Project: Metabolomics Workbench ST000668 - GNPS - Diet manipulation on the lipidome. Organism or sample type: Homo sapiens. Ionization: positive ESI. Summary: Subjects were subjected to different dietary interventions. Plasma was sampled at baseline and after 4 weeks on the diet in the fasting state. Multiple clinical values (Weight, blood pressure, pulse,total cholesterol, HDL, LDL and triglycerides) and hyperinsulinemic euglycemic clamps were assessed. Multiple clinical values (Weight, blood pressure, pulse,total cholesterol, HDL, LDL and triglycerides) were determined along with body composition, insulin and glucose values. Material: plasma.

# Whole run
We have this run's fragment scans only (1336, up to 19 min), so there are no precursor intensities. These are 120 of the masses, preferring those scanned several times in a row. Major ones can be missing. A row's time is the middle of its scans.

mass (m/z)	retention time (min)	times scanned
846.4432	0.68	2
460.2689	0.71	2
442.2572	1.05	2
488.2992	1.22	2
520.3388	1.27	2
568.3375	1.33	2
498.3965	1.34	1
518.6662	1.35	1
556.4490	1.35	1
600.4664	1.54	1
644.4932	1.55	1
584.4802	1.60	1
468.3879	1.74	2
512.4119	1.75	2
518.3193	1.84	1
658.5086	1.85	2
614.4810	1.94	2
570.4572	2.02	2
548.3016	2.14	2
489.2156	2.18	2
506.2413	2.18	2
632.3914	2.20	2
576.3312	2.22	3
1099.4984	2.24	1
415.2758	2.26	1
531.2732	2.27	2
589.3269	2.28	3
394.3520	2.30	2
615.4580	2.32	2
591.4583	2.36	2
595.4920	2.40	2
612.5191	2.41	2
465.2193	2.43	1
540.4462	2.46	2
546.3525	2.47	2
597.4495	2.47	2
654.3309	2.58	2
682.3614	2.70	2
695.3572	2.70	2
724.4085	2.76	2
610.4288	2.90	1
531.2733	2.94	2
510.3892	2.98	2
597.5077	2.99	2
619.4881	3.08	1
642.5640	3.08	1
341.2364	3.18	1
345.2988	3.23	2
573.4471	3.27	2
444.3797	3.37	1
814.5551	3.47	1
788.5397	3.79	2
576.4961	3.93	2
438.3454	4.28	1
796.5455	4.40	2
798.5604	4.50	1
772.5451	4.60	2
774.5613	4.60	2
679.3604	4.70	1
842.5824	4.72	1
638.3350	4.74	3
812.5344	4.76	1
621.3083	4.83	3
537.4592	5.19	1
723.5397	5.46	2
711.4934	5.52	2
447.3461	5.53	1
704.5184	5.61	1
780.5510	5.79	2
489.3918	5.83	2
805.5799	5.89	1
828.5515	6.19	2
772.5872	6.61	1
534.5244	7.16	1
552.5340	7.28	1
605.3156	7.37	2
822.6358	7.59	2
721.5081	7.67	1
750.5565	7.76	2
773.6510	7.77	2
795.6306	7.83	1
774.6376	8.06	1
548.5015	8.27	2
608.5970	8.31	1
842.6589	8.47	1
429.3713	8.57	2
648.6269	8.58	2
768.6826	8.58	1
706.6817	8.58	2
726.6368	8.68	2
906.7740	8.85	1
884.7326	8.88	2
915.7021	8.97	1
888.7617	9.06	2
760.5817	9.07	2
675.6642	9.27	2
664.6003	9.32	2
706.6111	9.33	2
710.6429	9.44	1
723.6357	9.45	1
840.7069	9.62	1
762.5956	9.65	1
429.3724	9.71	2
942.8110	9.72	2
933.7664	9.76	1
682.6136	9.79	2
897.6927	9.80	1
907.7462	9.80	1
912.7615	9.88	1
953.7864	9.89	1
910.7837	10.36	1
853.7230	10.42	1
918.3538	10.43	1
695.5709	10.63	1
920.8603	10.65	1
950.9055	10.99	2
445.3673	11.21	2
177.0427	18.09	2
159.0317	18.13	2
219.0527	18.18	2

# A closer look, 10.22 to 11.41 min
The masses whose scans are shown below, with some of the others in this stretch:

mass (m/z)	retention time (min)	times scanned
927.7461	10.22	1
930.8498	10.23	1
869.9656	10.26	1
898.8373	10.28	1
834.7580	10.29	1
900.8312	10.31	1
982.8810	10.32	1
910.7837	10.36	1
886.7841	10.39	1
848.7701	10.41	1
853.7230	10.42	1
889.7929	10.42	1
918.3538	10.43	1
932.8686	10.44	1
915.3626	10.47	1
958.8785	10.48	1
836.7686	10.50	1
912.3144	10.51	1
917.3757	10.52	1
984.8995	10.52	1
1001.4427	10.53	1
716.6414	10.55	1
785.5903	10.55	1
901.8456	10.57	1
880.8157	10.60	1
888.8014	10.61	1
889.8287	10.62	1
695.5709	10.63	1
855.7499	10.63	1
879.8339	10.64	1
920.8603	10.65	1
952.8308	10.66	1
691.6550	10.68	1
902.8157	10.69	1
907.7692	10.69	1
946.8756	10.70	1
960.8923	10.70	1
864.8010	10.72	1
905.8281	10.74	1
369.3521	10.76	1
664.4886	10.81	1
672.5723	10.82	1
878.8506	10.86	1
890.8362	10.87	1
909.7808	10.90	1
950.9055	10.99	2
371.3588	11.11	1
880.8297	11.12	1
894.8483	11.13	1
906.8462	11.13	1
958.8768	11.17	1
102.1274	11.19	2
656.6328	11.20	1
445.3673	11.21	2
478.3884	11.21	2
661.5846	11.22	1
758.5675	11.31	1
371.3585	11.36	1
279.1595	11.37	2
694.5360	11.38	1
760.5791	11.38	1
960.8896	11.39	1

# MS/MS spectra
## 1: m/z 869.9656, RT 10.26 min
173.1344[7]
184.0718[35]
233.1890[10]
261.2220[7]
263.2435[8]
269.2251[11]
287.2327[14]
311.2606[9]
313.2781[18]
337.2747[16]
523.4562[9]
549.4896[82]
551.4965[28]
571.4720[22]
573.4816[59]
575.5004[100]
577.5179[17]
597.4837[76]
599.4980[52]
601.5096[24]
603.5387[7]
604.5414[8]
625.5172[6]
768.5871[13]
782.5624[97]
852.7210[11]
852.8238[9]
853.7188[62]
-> Formula: undetermined. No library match.

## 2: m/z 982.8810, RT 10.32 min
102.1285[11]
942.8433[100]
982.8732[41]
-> Tentative composition C63H116NO6+. Class: Glycerolipids.
Annotated peaks: 982.8732 C63H116NO6+ precursor; 942.8433 C60H112NO6+

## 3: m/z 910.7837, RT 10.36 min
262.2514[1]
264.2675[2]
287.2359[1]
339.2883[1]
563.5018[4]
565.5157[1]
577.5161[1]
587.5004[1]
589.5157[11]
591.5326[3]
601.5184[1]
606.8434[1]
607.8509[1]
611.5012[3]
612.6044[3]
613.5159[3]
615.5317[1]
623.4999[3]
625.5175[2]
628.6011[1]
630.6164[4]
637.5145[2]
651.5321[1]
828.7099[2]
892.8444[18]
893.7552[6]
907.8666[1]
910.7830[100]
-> Composition C58H104NO6+; not identified further. Class: Glycerolipids.
Annotated peaks: 910.7830 C58H104NO6+ precursor; 893.7552 C58H101O6+; 828.7099 C52H94NO6+; 651.5321 C43H71O4+; 637.5145 C42H69O4+; 630.6164 C42H80NO2+; 625.5175 C41H69O4+; 623.4999 C41H67O4+; 613.5159 C40H69O4+; 611.5012 C40H67O4+; 601.5184 C39H69O4+; 591.5326 C38H71O4+; 589.5157 C38H69O4+; 587.5004 C38H67O4+; 565.5157 C36H69O4+; 563.5018 C36H67O4+; 287.2359 C20H31O+; 264.2675 C18H34N+; 262.2514 C18H32N+

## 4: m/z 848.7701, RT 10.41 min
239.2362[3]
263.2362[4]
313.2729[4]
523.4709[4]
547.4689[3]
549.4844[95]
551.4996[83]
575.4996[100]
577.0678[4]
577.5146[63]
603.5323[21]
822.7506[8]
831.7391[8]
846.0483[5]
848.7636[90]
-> [M+NH4]+ of TG 50:2, C53H98O6 (rule-based lipid annotation).
Annotated peaks: 848.7636 C53H102NO6+ precursor; 831.7391 C53H99O6+; 822.7506 C51H100NO6+; 603.5323 C39H71O4+; 577.5146 C37H69O4+; 575.4996 C37H67O4+; 551.4996 C35H67O4+; 549.4844 C35H65O4+; 523.4709 C33H63O4+

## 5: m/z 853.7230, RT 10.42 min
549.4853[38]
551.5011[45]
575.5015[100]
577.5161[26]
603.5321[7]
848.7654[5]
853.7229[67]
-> Comes out with scan 4, and the two masses fit one molecule, C53H98O6, as [M+NH4]+ there and [M+Na]+ here. So this ion is probably C53H98NaO6+.

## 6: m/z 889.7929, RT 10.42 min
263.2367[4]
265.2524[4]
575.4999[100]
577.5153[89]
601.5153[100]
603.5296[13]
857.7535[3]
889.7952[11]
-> Tentative composition C55H105N2O6+. Another ion of the same compound would help confirm this.
Annotated peaks: 889.7952 C55H105N2O6+ precursor; 603.5296 C34H71N2O6+; 265.2524 C18H33O+

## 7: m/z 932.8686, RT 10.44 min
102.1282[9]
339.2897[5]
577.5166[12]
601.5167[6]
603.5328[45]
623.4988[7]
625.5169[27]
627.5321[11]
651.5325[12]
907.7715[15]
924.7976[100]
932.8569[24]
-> Composition C59H114NO6+; not identified further. Some main peaks are unassigned, so the spectrum may be mixed.

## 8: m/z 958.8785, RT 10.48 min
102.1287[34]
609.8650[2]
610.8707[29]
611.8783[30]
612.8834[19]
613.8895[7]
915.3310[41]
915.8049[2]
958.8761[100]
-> Composition C61H116NO6+; not identified further. This scan alone may not settle the call.

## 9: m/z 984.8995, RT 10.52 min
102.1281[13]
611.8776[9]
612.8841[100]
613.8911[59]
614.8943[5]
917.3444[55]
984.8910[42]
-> Tentative composition C63H118NO6+. This scan alone may not settle the call.

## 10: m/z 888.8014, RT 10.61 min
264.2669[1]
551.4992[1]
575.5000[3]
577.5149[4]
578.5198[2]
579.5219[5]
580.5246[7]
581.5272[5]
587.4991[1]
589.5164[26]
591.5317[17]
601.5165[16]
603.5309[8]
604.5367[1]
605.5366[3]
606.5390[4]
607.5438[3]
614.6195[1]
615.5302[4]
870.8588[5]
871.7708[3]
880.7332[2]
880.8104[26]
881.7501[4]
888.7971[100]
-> Composition C56H106NO6+; not identified further. Class: Glycerolipids.
Annotated peaks: 888.7971 C56H106NO6+ precursor; 871.7708 C56H103O6+; 615.5302 C40H71O4+; 614.6195 C42H80NO+; 605.5366 C38H71NO4+•; 603.5309 C39H71O4+; 601.5165 C39H69O4+; 591.5317 C38H71O4+; 589.5164 C38H69O4+; 577.5149 C37H69O4+; 575.5000 C37H67O4+; 551.4992 C35H67O4+

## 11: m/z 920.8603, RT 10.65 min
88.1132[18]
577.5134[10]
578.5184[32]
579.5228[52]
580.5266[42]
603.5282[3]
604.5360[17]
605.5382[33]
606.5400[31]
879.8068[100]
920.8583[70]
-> Tentative composition C58H114NO6+. This scan alone may not settle the call.

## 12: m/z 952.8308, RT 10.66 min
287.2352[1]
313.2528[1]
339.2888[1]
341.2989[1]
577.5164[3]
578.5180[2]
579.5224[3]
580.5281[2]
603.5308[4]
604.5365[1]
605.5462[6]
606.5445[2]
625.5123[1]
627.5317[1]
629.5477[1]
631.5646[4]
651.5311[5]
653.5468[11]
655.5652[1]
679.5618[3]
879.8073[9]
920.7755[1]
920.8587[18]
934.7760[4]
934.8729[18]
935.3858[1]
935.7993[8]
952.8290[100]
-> Composition C61H110NO6+; not identified further. Class: Glycerolipids.
Annotated peaks: 952.8290 C61H110NO6+ precursor; 935.7993 C61H107O6+; 879.8073 C58H105NO4+•; 679.5618 C45H75O4+; 655.5652 C43H75O4+; 653.5468 C43H73O4+; 651.5311 C43H71O4+; 631.5646 C41H75O4+; 629.5477 C41H73O4+; 627.5317 C41H71O4+; 606.5445 C38H72NO4+; 605.5462 C39H73O4+; 603.5308 C39H71O4+; 580.5281 C36H70NO4+; 577.5164 C37H69O4+; 339.2888 C21H39O3+; 313.2528 C22H33O+

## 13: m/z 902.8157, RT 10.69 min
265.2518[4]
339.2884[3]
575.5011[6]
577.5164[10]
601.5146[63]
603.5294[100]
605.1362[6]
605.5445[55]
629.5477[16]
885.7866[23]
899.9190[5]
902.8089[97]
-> Level 3: TG 54:3 | C57H104O6 | [M+NH4]+. Only the total of carbons and double bonds is known.
Annotated peaks: 902.8089 C57H108NO6+ precursor; 885.7866 C57H105O6+; 629.5477 C41H73O4+; 601.5146 C39H69O4+; 577.5164 C37H69O4+; 575.5011 C37H67O4+

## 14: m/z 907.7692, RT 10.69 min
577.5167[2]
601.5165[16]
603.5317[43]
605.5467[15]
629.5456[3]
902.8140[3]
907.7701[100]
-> Elutes with scan 13, and together they fit one molecule, C57H104O6, as [M+NH4]+ there and [M+Na]+ here. The ion is then C57H104NaO6+.

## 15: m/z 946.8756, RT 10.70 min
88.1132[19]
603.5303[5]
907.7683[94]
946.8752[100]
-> Tentative composition C60H116NO6+.

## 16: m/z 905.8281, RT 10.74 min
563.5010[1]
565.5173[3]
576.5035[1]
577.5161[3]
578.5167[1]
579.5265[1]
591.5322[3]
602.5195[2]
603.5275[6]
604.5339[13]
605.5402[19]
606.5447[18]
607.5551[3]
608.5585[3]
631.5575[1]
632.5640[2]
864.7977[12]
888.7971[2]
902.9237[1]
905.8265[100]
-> Mass differences fit NH3 to 888.7971. Formula: undetermined. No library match. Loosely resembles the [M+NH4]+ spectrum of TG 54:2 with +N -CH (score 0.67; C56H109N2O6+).

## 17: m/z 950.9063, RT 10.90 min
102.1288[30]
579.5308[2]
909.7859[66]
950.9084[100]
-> Composition C60H120NO6+; not identified further. This scan alone may not settle the call.

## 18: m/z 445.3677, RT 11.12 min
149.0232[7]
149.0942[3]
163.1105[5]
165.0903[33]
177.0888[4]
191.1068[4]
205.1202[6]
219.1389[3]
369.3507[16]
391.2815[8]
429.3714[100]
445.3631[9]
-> Composition C29H49O3+; not identified further. This scan alone may not settle the call.

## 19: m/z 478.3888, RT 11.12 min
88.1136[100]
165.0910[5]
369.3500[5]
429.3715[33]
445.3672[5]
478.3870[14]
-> Tentative composition C29H52NO4+. Some main peaks are unassigned, so the spectrum may be mixed.

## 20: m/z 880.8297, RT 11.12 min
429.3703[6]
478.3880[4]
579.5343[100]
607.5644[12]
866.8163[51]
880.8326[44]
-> Composition C55H110NO6+; not identified further. Class: Glycerolipids.
Annotated peaks: 880.8326 C55H110NO6+ precursor; 866.8163 C54H108NO6+; 607.5644 C39H75O4+; 579.5343 C37H71O4+; 429.3703 C29H49O2+

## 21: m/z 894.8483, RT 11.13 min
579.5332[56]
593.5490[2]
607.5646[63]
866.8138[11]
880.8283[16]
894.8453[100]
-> Composition C56H112NO6+; not identified further. Class: Glycerolipids.
Annotated peaks: 894.8453 C56H112NO6+ precursor; 880.8283 C55H110NO6+; 866.8138 C54H108NO6+; 607.5646 C39H75O4+; 579.5332 C37H71O4+

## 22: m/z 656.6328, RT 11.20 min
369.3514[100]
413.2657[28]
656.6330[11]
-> cholesteryl ester; CE 17:0; C44H78O2; [M+NH4]+. The spectrum gives chain length, not branching or attachment site.
Annotated peaks: 656.6330 C44H82NO2+ precursor; 369.3514 C27H45+

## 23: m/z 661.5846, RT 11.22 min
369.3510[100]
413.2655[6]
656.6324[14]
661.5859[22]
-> Elutes with scan 22, and the two masses fit one molecule, C44H78O2, as [M+NH4]+ there and [M+Na]+ here. Likely the lipid CE 17:0 (C44H78O2, [M+Na]+). Another ion of the same compound would help confirm this.

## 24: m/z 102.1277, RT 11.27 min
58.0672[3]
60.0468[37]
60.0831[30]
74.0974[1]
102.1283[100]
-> Tentative composition C6H16N+.

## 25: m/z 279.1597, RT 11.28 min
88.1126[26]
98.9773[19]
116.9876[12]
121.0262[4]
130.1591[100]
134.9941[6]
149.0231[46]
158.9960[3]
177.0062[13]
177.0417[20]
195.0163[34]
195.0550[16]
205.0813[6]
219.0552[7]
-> Tentative composition C16H23O4+. Some main peaks are unassigned, so the spectrum may be mixed.

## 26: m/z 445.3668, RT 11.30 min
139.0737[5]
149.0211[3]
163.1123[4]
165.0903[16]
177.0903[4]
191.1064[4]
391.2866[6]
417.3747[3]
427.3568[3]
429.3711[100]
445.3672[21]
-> Composition C29H49O3+; not identified further. This scan alone may not settle the call.

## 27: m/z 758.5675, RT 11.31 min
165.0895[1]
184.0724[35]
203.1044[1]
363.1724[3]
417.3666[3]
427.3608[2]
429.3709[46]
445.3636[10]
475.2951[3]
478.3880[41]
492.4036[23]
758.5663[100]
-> phosphatidylcholine; PC 34:2; C42H80NO8P; [M+H]+.
Annotated peaks: 758.5663 C42H81NO8P+ precursor; 492.4036 C30H54NO4+; 478.3880 C29H52NO4+; 429.3709 C29H49O2+; 184.0724 C5H15NO4P+

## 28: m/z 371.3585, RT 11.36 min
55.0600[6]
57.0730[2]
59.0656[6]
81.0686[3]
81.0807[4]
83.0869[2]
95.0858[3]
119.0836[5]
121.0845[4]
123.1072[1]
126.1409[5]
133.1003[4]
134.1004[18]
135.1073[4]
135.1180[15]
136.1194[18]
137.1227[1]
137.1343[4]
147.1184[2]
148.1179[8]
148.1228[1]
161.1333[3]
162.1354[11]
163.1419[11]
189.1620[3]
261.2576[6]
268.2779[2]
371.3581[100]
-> Low-mass fragments fit 161.1333 C12H17+, 133.1003 C10H13+, 95.0858 C7H11+. Formula: undetermined. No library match.

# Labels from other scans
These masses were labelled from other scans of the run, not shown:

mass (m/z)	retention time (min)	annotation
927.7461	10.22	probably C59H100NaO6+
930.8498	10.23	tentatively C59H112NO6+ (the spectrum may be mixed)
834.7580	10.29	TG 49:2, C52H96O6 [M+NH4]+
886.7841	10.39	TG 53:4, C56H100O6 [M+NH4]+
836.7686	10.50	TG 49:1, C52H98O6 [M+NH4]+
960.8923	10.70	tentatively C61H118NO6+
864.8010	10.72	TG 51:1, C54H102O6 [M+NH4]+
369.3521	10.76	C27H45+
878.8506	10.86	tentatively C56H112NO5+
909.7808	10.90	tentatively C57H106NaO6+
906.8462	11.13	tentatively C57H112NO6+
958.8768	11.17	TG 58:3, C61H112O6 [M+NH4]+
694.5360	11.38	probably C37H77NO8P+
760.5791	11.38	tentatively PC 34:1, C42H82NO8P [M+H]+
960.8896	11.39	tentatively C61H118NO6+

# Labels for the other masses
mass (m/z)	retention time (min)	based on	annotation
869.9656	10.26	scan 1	not assigned
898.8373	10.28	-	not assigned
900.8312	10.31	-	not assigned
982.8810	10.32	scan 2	tentatively C63H116NO6+
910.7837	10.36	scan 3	C58H104NO6+
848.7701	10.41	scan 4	TG 50:2, C53H98O6 [M+NH4]+
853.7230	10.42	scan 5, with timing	probably [M+Na]+ of the molecule that gives 848.7701 (TG 50:2)
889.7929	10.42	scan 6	tentatively C55H105N2O6+
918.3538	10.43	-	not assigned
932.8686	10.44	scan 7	probably C59H114NO6+ (the spectrum may be mixed)
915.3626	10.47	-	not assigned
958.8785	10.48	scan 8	probably C61H116NO6+
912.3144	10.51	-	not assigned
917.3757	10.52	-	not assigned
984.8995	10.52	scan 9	tentatively C63H118NO6+
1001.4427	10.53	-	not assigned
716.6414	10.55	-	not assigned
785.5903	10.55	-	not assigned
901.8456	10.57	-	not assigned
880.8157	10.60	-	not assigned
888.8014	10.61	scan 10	C56H106NO6+
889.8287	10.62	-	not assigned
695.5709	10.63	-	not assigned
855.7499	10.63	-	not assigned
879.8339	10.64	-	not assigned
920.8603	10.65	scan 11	tentatively C58H114NO6+
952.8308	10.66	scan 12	C61H110NO6+
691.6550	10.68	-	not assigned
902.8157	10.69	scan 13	TG 54:3, C57H104O6 [M+NH4]+
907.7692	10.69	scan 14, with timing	probably [M+Na]+ of the molecule that gives 902.8157 (TG 54:3)
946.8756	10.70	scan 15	tentatively C60H116NO6+
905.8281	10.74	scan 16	not assigned
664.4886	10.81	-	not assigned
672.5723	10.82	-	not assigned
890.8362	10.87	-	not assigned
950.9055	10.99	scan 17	probably C60H120NO6+
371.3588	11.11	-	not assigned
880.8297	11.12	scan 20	C55H110NO6+
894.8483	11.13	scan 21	C56H112NO6+
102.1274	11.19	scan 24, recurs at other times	tentatively C6H16N+ (perhaps background, or a peak's tail)
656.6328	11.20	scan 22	CE 17:0, C44H78O2 [M+NH4]+
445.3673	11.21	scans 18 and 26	probably C29H49O3+
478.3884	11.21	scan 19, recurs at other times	tentatively C29H52NO4+ (the spectrum may be mixed) (perhaps background, or a peak's tail)
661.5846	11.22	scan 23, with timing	probably [M+Na]+ of the molecule that gives 656.6328 (CE 17:0)
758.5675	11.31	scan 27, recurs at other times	PC 34:2, C42H80NO8P [M+H]+ (perhaps background, or a peak's tail)
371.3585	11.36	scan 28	not assigned
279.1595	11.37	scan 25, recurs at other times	tentatively C16H23O4+ (the spectrum may be mixed) (perhaps background, or a peak's tail)

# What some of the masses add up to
- At 10.41 min, 2 masses probably come from one molecule, TG 50:2 (C53H98O6): 848.7701 [M+NH4]+ and 853.7230 [M+Na]+.
- At 10.69 min, 2 masses probably come from one molecule, TG 54:3 (C57H104O6): 902.8157 [M+NH4]+ and 907.7692 [M+Na]+.
- At 11.20 min, 2 masses probably come from one molecule, CE 17:0 (C44H78O2): 656.6328 [M+NH4]+ and 661.5846 [M+Na]+.